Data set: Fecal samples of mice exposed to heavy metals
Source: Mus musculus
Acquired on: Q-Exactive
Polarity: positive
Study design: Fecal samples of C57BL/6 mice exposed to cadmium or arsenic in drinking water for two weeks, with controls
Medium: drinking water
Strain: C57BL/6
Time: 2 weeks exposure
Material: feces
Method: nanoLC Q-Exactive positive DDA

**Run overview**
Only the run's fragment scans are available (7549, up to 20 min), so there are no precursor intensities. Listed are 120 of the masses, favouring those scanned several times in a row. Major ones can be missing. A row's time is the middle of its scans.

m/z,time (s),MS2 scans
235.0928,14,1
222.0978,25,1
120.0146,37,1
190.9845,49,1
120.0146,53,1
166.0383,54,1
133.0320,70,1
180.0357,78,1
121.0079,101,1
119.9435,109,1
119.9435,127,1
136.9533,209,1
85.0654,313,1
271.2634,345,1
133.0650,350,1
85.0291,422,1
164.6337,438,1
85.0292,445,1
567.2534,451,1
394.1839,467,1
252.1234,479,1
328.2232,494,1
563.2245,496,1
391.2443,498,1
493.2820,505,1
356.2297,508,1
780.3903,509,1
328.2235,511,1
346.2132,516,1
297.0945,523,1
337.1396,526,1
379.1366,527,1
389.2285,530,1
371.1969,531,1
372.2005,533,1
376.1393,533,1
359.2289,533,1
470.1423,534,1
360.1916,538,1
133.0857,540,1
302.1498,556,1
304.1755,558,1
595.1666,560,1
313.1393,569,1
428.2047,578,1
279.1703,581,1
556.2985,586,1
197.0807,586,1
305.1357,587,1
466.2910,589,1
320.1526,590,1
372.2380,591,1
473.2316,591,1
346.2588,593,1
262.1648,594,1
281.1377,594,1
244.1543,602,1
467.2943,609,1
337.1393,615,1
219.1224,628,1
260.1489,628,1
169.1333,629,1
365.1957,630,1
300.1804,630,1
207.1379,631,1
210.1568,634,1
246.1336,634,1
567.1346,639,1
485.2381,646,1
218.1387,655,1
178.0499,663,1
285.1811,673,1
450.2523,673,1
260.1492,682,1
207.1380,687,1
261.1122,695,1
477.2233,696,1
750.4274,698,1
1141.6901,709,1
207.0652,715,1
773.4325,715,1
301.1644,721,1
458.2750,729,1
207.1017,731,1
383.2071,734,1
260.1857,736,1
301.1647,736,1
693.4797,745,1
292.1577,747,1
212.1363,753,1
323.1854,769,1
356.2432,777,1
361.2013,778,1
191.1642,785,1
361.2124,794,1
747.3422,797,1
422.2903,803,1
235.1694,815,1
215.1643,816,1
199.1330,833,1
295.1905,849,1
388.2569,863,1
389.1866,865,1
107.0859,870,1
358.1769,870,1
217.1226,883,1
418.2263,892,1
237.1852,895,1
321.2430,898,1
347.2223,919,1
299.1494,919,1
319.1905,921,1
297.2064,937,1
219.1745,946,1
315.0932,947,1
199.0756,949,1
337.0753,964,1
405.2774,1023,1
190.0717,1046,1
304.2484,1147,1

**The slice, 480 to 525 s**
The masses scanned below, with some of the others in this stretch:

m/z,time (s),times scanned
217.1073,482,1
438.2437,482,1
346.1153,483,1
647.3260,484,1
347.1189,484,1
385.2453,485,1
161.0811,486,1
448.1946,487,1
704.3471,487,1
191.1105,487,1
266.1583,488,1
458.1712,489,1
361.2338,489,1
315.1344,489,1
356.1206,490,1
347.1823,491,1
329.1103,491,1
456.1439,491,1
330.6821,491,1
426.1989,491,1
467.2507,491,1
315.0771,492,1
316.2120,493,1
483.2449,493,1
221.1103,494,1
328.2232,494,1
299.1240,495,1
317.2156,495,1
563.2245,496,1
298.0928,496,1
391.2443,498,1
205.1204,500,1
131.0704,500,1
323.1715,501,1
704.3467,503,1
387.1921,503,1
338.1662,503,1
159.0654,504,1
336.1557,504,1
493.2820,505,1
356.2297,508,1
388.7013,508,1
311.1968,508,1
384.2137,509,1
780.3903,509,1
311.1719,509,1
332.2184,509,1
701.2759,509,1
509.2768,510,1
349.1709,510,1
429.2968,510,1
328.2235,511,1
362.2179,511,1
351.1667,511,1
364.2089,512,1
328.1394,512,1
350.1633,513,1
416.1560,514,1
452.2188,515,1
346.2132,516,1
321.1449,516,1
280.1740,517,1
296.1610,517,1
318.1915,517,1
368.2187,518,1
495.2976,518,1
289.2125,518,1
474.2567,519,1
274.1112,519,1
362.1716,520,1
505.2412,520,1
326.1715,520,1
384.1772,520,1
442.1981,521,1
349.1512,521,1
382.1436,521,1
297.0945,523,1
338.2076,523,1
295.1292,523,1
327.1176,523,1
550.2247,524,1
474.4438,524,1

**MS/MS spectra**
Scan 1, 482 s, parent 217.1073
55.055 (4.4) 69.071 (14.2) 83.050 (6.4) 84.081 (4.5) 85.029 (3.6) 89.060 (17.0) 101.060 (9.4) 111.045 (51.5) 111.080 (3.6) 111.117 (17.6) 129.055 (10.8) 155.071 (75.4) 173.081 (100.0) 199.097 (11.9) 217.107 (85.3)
Ion formula probably C10H17O5+. Confidence 0.82.
Peaks: 55.055 C4H7+; 69.071 C5H9+; 83.050 C5H7O+; 89.060 C4H9O2+; 101.060 C5H9O2+; 111.045 C6H7O2+; 111.117 C8H15+; 129.055 C6H9O3+ (loss of C4H8O2); 155.071 C8H11O3+ (loss of C2H6O2); 173.081 C8H13O4+ (loss of C2H4O); 199.097 C10H15O4+ (loss of H2O); 217.107 C10H17O5+ (precursor)

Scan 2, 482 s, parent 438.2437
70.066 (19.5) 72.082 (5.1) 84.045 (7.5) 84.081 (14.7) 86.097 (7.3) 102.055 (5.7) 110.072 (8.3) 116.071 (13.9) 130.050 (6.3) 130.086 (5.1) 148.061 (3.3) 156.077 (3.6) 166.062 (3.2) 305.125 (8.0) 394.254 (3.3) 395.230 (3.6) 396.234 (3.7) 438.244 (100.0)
Losses from the precursor: C2H2O to 396.234. Fragments with one fitting formula: 156.077 C6H10N3O2+, 130.050 C5H8NO3+, 116.071 C5H10NO2+, 110.072 C5H8N3+, 102.055 C4H8NO2+, 86.097 C5H12N+, 84.081 C5H10N+, 84.045 C4H6NO+, 72.082 C4H10N+, 70.066 C4H8N+. Commonly read as 110.072 (histidine immonium), 86.097 (leucine or isoleucine immonium), 84.081 (lysine or pipecolate immonium), though other structures fit.

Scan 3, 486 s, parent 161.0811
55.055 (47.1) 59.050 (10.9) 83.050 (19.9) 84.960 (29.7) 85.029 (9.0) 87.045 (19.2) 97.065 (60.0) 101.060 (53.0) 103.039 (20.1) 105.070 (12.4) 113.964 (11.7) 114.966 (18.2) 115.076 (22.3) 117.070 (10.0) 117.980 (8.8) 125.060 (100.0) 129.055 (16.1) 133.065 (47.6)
Ion C7H13O4+, likely [M+H]+ of C7H12O4; structure open. Confidence 0.93.
Peaks: 55.055 C4H7+; 59.050 C3H7O+; 83.050 C5H7O+ (loss of C2H6O3); 85.029 C4H5O2+ (loss of C3H8O2); 87.045 C4H7O2+ (loss of C3H6O2); 97.065 C6H9O+ (loss of CH2O2 + H2O); 101.060 C5H9O2+ (loss of C2H4O2); 103.039 C4H7O3+ (loss of C3H6O); 115.076 C6H11O2+ (loss of CH2O2); 125.060 C7H9O2+ (loss of 2 H2O); 129.055 C6H9O3+ (loss of CH4O)

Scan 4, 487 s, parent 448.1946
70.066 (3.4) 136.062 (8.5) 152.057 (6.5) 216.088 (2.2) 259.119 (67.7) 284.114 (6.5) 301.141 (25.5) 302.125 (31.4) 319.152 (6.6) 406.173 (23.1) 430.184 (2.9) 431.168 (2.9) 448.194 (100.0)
Ion C19H26N7O6+, likely [M+H]+ of C19H25N7O6; structure open. Confidence 0.96.
Structure candidates for C19H25N7O6 [M+H]+, most likely first: NC1=NC2NCC(CNc3ccc(C(=O)NC(CCC(=O)O)C(=O)O)cc3)NC2C(=O)N1, p=0.14; NC1(CNc2ccc(C(=O)NC(CCC(=O)O)C(=O)O)cc2)NC(=O)C2=C(NCCN2)N1, p=0.03; not listed, p=0.83
Peaks: 70.066 C4H8N+; 136.062 C5H6N5+; 302.125 C14H16N5O3+; 319.152 C14H19N6O3+; 406.173 C18H24N5O6+ (loss of CH2N2); 430.184 C19H24N7O5+ (loss of H2O); 431.168 C19H23N6O6+ (loss of NH3); 448.194 C19H26N7O6+ (precursor)

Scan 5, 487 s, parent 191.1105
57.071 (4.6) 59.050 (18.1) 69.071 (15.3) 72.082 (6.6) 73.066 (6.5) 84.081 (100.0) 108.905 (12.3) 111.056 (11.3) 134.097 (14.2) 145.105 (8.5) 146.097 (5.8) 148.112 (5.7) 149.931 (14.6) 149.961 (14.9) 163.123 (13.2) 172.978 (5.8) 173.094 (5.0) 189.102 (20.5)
Fragments with one fitting formula: 73.066 C4H9O+, 69.071 C5H9+, 59.050 C3H7O+.

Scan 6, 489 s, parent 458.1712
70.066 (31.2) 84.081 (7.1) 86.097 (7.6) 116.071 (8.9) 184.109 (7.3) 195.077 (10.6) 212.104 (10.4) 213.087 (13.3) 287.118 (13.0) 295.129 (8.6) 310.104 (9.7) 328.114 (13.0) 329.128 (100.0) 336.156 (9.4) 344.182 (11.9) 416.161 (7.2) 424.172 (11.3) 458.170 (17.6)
Losses from the precursor: C5H7NO3 to 329.128. Fragments with one fitting formula: 116.071 C5H10NO2+, 86.097 C5H12N+, 84.081 C5H10N+, 70.066 C4H8N+. Commonly read as 70.066 (proline immonium), though other structures fit.

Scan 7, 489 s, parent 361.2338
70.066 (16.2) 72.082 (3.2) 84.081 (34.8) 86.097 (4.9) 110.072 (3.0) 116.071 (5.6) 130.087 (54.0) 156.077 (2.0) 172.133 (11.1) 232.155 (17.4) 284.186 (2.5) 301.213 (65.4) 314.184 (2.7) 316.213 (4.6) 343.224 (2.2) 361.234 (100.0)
Ion C17H33N2O6+, likely [M+H]+ of C17H32N2O6; structure open. Confidence 0.92.
Peaks: 70.066 C4H8N+; 72.082 C4H10N+; 84.081 C5H10N+; 86.097 C5H12N+; 116.071 C5H10NO2+; 130.087 C6H12NO2+; 172.133 C9H18NO2+; 232.155 C11H22NO4+; 301.213 C15H29N2O4+ (loss of C2H4O2); 316.213 C16H30NO5+ (loss of CH3NO); 361.234 C17H33N2O6+ (precursor)

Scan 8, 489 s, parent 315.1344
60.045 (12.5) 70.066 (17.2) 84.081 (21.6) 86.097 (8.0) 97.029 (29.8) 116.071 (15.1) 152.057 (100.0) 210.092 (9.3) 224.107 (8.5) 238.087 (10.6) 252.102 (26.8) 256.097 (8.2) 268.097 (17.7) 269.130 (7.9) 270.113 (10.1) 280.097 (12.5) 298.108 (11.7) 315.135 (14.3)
Ion formula probably C17H19N2O4+. Confidence 0.59.
Peaks: 60.045 C2H6NO+; 70.066 C4H8N+; 84.081 C5H10N+; 86.097 C5H12N+; 97.029 C5H5O2+; 116.071 C5H10NO2+; 210.092 C14H12NO+; 224.107 C15H14NO+ (loss of C2H5NO3); 238.087 C15H12NO2+ (loss of C2H7NO2); 252.102 C16H14NO2+ (loss of CH5NO2); 256.097 C15H14NO3+ (loss of C2H5NO); 268.097 C16H14NO3+ (loss of CH5NO); 269.130 C16H17N2O2+ (loss of CH2O2); 270.113 C16H16NO3+ (loss of CH3NO); 280.097 C17H14NO3+ (loss of H2O + NH3); 298.108 C17H16NO4+ (loss of NH3); 315.135 C17H19N2O4+ (precursor)

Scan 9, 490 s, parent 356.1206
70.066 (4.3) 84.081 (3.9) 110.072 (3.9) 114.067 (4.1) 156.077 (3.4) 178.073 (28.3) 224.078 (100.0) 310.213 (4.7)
Ion C13H18N5O7+, likely [M+H]+ of C13H17N5O7; structure open. Confidence 0.96.
Structure candidates for C13H17N5O7 [M+H]+, most likely first: CC(Nc1nc(O)c2ncn(C3OC(CO)C(O)C3O)c2n1)C(=O)O, p=0.39; CC(C(=O)O)C12N=CN(C3OC(CO)C(O)C3O)C1=NC(=N)NC2=O, p=0.04; not listed, p=0.57
Peaks: 70.066 C4H8N+; 114.067 C4H8N3O+

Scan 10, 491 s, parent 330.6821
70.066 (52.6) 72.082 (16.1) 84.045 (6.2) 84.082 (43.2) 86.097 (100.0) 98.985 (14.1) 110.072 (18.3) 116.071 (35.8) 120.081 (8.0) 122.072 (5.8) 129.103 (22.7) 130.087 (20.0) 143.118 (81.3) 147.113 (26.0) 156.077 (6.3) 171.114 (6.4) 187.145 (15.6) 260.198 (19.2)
Fragments with one fitting formula: 130.087 C6H12NO2+, 129.103 C6H13N2O+, 122.072 C6H8N3+, 120.081 C8H10N+, 116.071 C5H10NO2+, 110.072 C5H8N3+, 86.097 C5H12N+, 84.082 C5H10N+, 84.045 C4H6NO+, 72.082 C4H10N+, 70.066 C4H8N+. Commonly read as 110.072 (histidine immonium), 86.097 (leucine or isoleucine immonium), 84.082 (lysine or pipecolate immonium), though other structures fit.

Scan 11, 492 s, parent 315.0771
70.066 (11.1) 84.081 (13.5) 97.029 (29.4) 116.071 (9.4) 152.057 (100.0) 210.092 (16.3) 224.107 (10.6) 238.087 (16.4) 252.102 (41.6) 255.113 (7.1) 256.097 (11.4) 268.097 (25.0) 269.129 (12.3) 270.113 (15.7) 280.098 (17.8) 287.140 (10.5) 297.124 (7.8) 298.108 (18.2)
Fragments with one fitting formula: 116.071 C5H10NO2+, 97.029 C5H5O2+, 84.081 C5H10N+, 70.066 C4H8N+.

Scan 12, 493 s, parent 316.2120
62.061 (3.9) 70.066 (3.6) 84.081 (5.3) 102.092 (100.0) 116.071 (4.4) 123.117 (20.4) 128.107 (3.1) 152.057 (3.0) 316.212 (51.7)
Ion C16H30NO5+, likely [M+H]+ of C16H29NO5; structure open. Confidence 0.89.
Structure candidates for C16H29NO5 [M+H]+, most likely first: COC(=O)CCC(=O)OCCN1C(C)(C)CC(O)CC1(C)C, p=0.11; CC1(C)CC(OC(=O)CCCC(=O)O)CC(C)(C)N1CCO (in silico), p=0.03; COC(=O)CCC(=O)OC1CC(C)(C)N(CCO)C(C)(C)C1 (in silico), p=0.03; not listed, p=0.83
Peaks: 84.081 C5H10N+; 102.092 C5H12NO+; 116.071 C5H10NO2+; 123.117 C9H15+; 316.212 C16H30NO5+ (precursor)

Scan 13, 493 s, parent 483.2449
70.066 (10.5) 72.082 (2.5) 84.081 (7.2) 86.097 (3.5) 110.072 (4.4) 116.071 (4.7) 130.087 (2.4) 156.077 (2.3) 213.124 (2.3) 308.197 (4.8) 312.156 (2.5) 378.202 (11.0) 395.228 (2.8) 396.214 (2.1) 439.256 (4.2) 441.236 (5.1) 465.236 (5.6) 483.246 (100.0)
Ranked ion formulas (unconfirmed): C22H35N4O8+, score 0.42. Losses from the precursor: H2O to 465.236, C2H2O to 441.236, CO2 to 439.256. Fragments with one fitting formula: 156.077 C6H10N3O2+, 116.071 C5H10NO2+, 110.072 C5H8N3+, 86.097 C5H12N+, 84.081 C5H10N+, 72.082 C4H10N+, 70.066 C4H8N+. Commonly read as 110.072 (histidine immonium), 86.097 (leucine or isoleucine immonium), 84.081 (lysine or pipecolate immonium), though other structures fit.

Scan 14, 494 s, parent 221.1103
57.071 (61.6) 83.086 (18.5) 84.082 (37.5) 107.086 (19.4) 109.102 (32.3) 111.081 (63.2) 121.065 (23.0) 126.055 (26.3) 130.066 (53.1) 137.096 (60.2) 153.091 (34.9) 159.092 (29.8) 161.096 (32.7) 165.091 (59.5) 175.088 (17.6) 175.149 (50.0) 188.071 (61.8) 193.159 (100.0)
Fragments with one fitting formula: 159.092 C10H11N2+, 130.066 C9H8N+, 109.102 C8H13+, 107.086 C8H11+, 84.082 C5H10N+, 83.086 C6H11+, 57.071 C4H9+. Commonly read as 159.092 (tryptophan immonium), 130.066 (indole methylene), 84.082 (lysine or pipecolate immonium), though other structures fit.

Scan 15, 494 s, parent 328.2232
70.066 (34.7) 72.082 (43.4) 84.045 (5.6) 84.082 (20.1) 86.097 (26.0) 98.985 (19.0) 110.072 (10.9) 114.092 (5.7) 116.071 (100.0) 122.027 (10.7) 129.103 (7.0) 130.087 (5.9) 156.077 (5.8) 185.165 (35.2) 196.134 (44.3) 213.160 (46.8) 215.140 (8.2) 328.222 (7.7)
Ion C16H30N3O4+, likely [M+H]+ of C16H29N3O4; structure open. Confidence 0.83.
Structure candidates for C16H29N3O4 [M+H]+, most likely first: Leu-Val-Pro, CC(C)CC(N)C(=O)NC(C(=O)N1CCCC1C(=O)O)C(C)C, p=0.15; Ile-Val-Pro, CCC(C)C(N)C(=O)NC(C(=O)N1CCCC1C(=O)O)C(C)C, p=0.11; Val-Leu-Pro, CC(C)CC(NC(=O)C(N)C(C)C)C(=O)N1CCCC1C(=O)O, p=0.08; Val-Ile-Pro, CCC(C)C(NC(=O)C(N)C(C)C)C(=O)N1CCCC1C(=O)O, p=0.08; not listed, p=0.58
Peaks: 70.066 C4H8N+; 72.082 C4H10N+; 84.045 C4H6NO+; 84.082 C5H10N+; 86.097 C5H12N+; 110.072 C5H8N3+; 114.092 C6H12NO+; 116.071 C5H10NO2+; 129.103 C6H13N2O+; 130.087 C6H12NO2+; 156.077 C6H10N3O2+; 185.165 C10H21N2O+; 196.134 C11H18NO2+; 213.160 C11H21N2O2+; 215.140 C10H19N2O3+; 328.222 C16H30N3O4+ (precursor)

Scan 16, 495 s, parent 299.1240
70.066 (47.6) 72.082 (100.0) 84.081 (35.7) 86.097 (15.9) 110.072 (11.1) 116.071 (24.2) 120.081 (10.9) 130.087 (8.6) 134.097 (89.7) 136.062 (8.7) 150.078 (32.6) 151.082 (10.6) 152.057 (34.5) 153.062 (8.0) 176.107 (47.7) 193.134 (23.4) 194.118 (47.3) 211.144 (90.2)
Ranked ion formulas (unconfirmed): C13H19N2O6+, score 0.43. Fragments with one fitting formula: 136.062 C5H6N5+, 134.097 C9H12N+, 120.081 C8H10N+, 116.071 C5H10NO2+, 110.072 C5H8N3+, 86.097 C5H12N+, 84.081 C5H10N+, 72.082 C4H10N+, 70.066 C4H8N+. Commonly read as 86.097 (leucine or isoleucine immonium), 84.081 (lysine or pipecolate immonium), 70.066 (proline immonium), though other structures fit.

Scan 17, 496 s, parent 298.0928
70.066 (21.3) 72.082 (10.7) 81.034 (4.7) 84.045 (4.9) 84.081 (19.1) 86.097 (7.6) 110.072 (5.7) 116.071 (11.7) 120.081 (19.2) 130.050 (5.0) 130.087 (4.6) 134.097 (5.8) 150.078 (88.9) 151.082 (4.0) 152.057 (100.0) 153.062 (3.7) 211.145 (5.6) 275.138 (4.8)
Fragments with one fitting formula: 134.097 C9H12N+, 120.081 C8H10N+, 116.071 C5H10NO2+, 110.072 C5H8N3+, 86.097 C5H12N+, 84.081 C5H10N+, 72.082 C4H10N+, 70.066 C4H8N+. Commonly read as 120.081 (phenylalanine immonium), 84.081 (lysine or pipecolate immonium), 70.066 (proline immonium), though other structures fit.

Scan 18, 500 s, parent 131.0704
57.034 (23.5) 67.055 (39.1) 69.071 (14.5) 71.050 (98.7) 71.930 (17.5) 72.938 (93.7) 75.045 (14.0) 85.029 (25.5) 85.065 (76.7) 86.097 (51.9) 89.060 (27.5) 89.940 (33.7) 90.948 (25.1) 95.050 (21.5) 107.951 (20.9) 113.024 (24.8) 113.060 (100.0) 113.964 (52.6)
Losses from the precursor: H2O to 113.060, CH2O2 to 85.065, C2H4O2 to 71.050, CH2O2 + H2O to 67.055. Fragments with one fitting formula: 113.060 C6H9O2+, 89.060 C4H9O2+, 85.065 C5H9O+, 85.029 C4H5O2+, 75.045 C3H7O2+, 71.050 C4H7O+, 69.071 C5H9+, 67.055 C5H7+, 57.034 C3H5O+. Commonly read as 89.060 (polyethylene glycol unit), though other structures fit.

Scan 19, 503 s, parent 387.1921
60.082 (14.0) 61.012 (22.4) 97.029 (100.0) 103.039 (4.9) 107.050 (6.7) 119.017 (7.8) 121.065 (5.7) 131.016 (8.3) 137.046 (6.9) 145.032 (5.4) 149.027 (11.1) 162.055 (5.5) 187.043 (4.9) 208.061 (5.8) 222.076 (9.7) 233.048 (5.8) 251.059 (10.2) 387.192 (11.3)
Ion formula probably C21H27N2O5+. Confidence 0.68.
Structure candidates for C21H26N2O5 [M+H]+, most likely first: Olodaterol, COc1ccc(CC(C)(C)NCC(O)c2cc(O)cc3c2OCC(=O)N3)cc1, p=0.26; not listed, p=0.74
Peaks: 60.082 C3H10N+; 97.029 C5H5O2+; 103.039 C4H7O3+; 107.050 C7H7O+; 121.065 C8H9O+; 162.055 C9H8NO2+; 208.061 C10H10NO4+; 222.076 C11H12NO4+; 387.192 C21H27N2O5+ (precursor)

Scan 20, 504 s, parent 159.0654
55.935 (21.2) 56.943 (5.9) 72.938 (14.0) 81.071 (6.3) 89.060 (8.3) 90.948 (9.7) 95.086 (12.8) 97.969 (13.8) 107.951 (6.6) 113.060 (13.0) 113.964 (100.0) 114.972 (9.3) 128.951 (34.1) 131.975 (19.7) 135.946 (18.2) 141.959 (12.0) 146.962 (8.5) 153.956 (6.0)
Ion C7H11O4+, likely [M+H]+ of C7H10O4; structure open. Some main peaks are unassigned, so the spectrum may be mixed.

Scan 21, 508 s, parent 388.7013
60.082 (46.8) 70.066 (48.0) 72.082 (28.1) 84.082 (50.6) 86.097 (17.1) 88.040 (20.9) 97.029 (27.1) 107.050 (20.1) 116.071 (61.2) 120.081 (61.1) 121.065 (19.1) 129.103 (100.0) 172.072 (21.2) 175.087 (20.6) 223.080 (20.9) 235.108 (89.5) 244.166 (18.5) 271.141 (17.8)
Fragments with one fitting formula: 129.103 C6H13N2O+, 121.065 C8H9O+, 120.081 C8H10N+, 116.071 C5H10NO2+, 107.050 C7H7O+, 97.029 C5H5O2+, 88.040 C3H6NO2+, 86.097 C5H12N+, 84.082 C5H10N+, 72.082 C4H10N+, 70.066 C4H8N+, 60.082 C3H10N+. Commonly read as 120.081 (phenylalanine immonium), 86.097 (leucine or isoleucine immonium), 84.082 (lysine or pipecolate immonium), though other structures fit.

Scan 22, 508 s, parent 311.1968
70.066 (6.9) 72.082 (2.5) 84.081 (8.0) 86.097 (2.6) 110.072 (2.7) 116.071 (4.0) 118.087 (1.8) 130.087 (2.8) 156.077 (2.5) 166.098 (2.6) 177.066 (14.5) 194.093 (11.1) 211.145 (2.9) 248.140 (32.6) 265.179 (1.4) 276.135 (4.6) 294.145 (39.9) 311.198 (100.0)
Ion formula probably C16H27N2O4+. The call may need more than this one scan.

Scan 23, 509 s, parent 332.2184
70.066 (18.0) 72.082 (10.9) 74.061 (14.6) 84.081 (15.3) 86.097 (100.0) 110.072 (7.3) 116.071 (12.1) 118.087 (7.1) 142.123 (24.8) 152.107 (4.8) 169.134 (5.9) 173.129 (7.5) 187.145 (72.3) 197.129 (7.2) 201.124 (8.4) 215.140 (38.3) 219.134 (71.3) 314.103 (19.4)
Tentatively Ile-Thr-Val, CCC(C)C(N)C(=O)NC(C(=O)NC(C(=O)O)C(C)C)C(C)O or a related isomer (C15H29N3O5, [M+H]+). Confidence 0.52. Likely class: Polypeptides.
Structure candidates for C15H29N3O5 [M+H]+, most likely first: Ile-Thr-Val, CCC(C)C(N)C(=O)NC(C(=O)NC(C(=O)O)C(C)C)C(C)O, p=0.41; Leu-Thr-Val, CC(C)CC(N)C(=O)NC(C(=O)NC(C(=O)O)C(C)C)C(C)O, p=0.07; not listed, p=0.52
Peaks: 70.066 C4H8N+; 72.082 C4H10N+; 74.061 C3H8NO+; 84.081 C5H10N+; 86.097 C5H12N+; 110.072 C5H8N3+; 116.071 C5H10NO2+; 118.087 C5H12NO2+; 142.123 C8H16NO+; 152.107 C9H14NO+; 169.134 C9H17N2O+; 173.129 C8H17N2O2+; 187.145 C9H19N2O2+; 197.129 C10H17N2O2+; 201.124 C9H17N2O3+; 215.140 C10H19N2O3+; 219.134 C9H19N2O4+

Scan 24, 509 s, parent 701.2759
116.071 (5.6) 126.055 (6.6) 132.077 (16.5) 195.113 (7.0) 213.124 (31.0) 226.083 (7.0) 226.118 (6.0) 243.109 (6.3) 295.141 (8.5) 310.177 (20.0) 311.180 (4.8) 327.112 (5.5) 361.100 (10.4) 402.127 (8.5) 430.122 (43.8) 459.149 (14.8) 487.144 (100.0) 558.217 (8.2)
Fragments with one fitting formula: 116.071 C5H10NO2+.

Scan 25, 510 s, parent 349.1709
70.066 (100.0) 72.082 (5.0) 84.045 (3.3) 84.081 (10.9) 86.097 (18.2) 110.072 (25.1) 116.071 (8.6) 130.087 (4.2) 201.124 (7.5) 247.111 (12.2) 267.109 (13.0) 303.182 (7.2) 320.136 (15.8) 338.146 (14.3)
Fragments with one fitting formula: 116.071 C5H10NO2+, 110.072 C5H8N3+, 86.097 C5H12N+, 84.081 C5H10N+, 72.082 C4H10N+, 70.066 C4H8N+. Commonly read as 110.072 (histidine immonium), 86.097 (leucine or isoleucine immonium), 70.066 (proline immonium), though other structures fit.

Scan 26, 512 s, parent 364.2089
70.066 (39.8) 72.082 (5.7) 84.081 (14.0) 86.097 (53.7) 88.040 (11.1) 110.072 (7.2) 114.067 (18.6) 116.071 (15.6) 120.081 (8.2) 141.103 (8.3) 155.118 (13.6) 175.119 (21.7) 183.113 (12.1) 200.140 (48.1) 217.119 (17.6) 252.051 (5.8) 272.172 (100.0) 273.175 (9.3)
Fragments with one fitting formula: 120.081 C8H10N+, 116.071 C5H10NO2+, 114.067 C4H8N3O+, 110.072 C5H8N3+, 88.040 C3H6NO2+, 86.097 C5H12N+, 84.081 C5H10N+, 72.082 C4H10N+, 70.066 C4H8N+. Commonly read as 86.097 (leucine or isoleucine immonium), 70.066 (proline immonium), though other structures fit.

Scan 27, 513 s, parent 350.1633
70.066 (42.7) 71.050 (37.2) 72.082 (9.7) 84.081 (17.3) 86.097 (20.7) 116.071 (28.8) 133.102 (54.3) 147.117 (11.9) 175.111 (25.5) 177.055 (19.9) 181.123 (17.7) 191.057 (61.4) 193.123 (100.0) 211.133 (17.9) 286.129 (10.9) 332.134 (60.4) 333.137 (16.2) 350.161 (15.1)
Fragments with one fitting formula: 147.117 C11H15+, 133.102 C10H13+, 116.071 C5H10NO2+, 86.097 C5H12N+, 84.081 C5H10N+, 72.082 C4H10N+, 71.050 C4H7O+, 70.066 C4H8N+. Commonly read as 86.097 (leucine or isoleucine immonium), 84.081 (lysine or pipecolate immonium), 70.066 (proline immonium), though other structures fit.

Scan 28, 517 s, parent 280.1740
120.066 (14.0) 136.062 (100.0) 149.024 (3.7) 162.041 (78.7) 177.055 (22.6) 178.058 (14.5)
Ion formula probably C15H23N2O3+. What was isolated is the M+1 isotope of that ion.

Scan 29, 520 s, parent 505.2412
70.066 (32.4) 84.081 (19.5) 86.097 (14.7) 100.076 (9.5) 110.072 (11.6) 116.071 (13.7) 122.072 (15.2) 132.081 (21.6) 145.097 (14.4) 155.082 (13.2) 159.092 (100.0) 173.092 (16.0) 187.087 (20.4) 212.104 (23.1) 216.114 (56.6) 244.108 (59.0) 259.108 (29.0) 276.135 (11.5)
Ion formula probably C23H33N6O7+. Confidence 0.57.
Peaks: 70.066 C4H8N+; 84.081 C5H10N+; 86.097 C5H12N+; 100.076 C5H10NO+; 110.072 C5H8N3+; 116.071 C5H10NO2+; 122.072 C6H8N3+; 132.081 C9H10N+; 145.097 C6H13N2O2+; 155.082 C7H11N2O2+; 159.092 C10H11N2+; 173.092 C7H13N2O3+; 187.087 C11H11N2O+; 212.104 C9H14N3O3+; 216.114 C12H14N3O+; 244.108 C13H14N3O2+; 259.108 C14H15N2O3+; 276.135 C14H18N3O3+

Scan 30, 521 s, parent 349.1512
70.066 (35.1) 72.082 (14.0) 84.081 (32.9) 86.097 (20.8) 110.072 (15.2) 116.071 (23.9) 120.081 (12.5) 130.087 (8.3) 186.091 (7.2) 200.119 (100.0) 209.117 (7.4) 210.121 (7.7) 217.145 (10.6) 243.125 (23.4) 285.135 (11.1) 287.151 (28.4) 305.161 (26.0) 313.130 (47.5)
Ion formula probably C16H21N4O5+. Confidence 0.57.
Peaks: 70.066 C4H8N+; 72.082 C4H10N+; 84.081 C5H10N+; 86.097 C5H12N+; 110.072 C5H8N3+; 116.071 C5H10NO2+; 120.081 C8H10N+; 130.087 C6H12NO2+; 186.091 C12H12NO+; 200.119 C12H14N3+; 209.117 C12H17O3+; 285.135 C15H17N4O2+ (loss of CH2O2 + H2O); 287.151 C15H19N4O2+ (loss of CH2O3); 305.161 C15H21N4O3+ (loss of CO2); 313.130 C16H17N4O3+ (loss of 2 H2O)

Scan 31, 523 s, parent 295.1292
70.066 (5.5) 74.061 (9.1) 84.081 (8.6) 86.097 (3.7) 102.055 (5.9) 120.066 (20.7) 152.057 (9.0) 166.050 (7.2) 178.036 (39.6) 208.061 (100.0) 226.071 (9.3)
Ion C14H19N2O5+, likely [M+H]+ of C14H18N2O5; structure open. Confidence 0.80.
Peaks: 70.066 C4H8N+; 74.061 C3H8NO+; 84.081 C5H10N+; 102.055 C4H8NO2+; 120.066 C4H10NO3+; 152.057 C4H10NO5+; 166.050 C8H8NO3+; 208.061 C10H10NO4+ (loss of C4H9NO); 226.071 C10H12NO5+ (loss of C4H7N)

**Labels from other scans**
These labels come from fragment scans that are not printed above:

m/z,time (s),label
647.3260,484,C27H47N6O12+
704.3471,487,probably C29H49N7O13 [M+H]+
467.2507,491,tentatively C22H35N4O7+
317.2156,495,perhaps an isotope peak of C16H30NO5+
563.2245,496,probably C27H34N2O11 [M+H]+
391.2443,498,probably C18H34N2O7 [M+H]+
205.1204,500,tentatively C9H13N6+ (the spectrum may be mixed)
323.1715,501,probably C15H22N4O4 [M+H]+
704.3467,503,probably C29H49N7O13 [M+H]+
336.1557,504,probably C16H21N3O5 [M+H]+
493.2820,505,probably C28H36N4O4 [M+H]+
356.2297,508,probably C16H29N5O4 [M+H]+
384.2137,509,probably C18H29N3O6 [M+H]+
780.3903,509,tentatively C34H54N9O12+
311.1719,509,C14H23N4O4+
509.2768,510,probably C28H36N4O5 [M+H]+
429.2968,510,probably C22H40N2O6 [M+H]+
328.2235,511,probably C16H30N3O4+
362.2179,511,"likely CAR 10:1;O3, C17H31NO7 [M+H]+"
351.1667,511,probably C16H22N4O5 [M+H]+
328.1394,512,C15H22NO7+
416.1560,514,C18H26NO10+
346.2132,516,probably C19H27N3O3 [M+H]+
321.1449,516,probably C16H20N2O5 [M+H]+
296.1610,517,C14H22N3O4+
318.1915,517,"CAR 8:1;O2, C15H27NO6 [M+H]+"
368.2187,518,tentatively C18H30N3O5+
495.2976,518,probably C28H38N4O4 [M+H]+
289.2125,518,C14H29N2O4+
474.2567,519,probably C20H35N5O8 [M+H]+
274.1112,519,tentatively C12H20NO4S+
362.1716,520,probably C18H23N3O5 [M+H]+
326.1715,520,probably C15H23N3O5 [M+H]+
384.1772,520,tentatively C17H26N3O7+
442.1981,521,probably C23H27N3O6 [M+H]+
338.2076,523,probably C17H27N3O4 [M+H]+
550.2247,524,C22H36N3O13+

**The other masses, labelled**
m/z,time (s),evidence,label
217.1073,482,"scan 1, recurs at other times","tentatively C10H17O5+ (perhaps background, or a peak's tail)"
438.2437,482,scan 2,unassigned
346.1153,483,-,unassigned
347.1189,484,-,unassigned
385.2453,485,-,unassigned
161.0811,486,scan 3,probably C7H12O4 [M+H]+
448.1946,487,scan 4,probably C19H25N7O6 [M+H]+
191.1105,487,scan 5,unassigned
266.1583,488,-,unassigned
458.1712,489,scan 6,unassigned
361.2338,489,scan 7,probably C17H32N2O6 [M+H]+
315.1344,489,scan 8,tentatively C17H19N2O4+
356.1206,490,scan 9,probably C13H17N5O7 [M+H]+
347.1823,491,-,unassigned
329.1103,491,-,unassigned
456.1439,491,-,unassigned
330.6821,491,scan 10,unassigned
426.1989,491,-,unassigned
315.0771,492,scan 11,unassigned
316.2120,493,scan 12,probably C16H29NO5 [M+H]+
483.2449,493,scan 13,unassigned
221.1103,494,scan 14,unassigned
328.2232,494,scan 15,probably C16H29N3O4 [M+H]+
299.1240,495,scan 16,unassigned
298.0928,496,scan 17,unassigned
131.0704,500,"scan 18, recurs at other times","unassigned (perhaps background, or a peak's tail)"
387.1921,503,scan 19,tentatively C21H27N2O5+
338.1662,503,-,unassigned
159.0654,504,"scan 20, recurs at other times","probably C7H10O4 [M+H]+ (the spectrum may be mixed) (perhaps background, or a peak's tail)"
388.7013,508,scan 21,unassigned
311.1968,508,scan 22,tentatively C16H27N2O4+
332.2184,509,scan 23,"tentatively Ile-Thr-Val or an isomer, C15H29N3O5 [M+H]+"
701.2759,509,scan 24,unassigned
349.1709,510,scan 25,unassigned
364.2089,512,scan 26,unassigned
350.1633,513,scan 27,unassigned
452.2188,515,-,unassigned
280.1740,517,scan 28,perhaps an isotope peak of C15H23N2O3+
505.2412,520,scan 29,tentatively C23H33N6O7+
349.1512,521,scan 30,tentatively C16H21N4O5+
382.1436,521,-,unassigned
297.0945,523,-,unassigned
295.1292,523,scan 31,probably C14H18N2O5 [M+H]+
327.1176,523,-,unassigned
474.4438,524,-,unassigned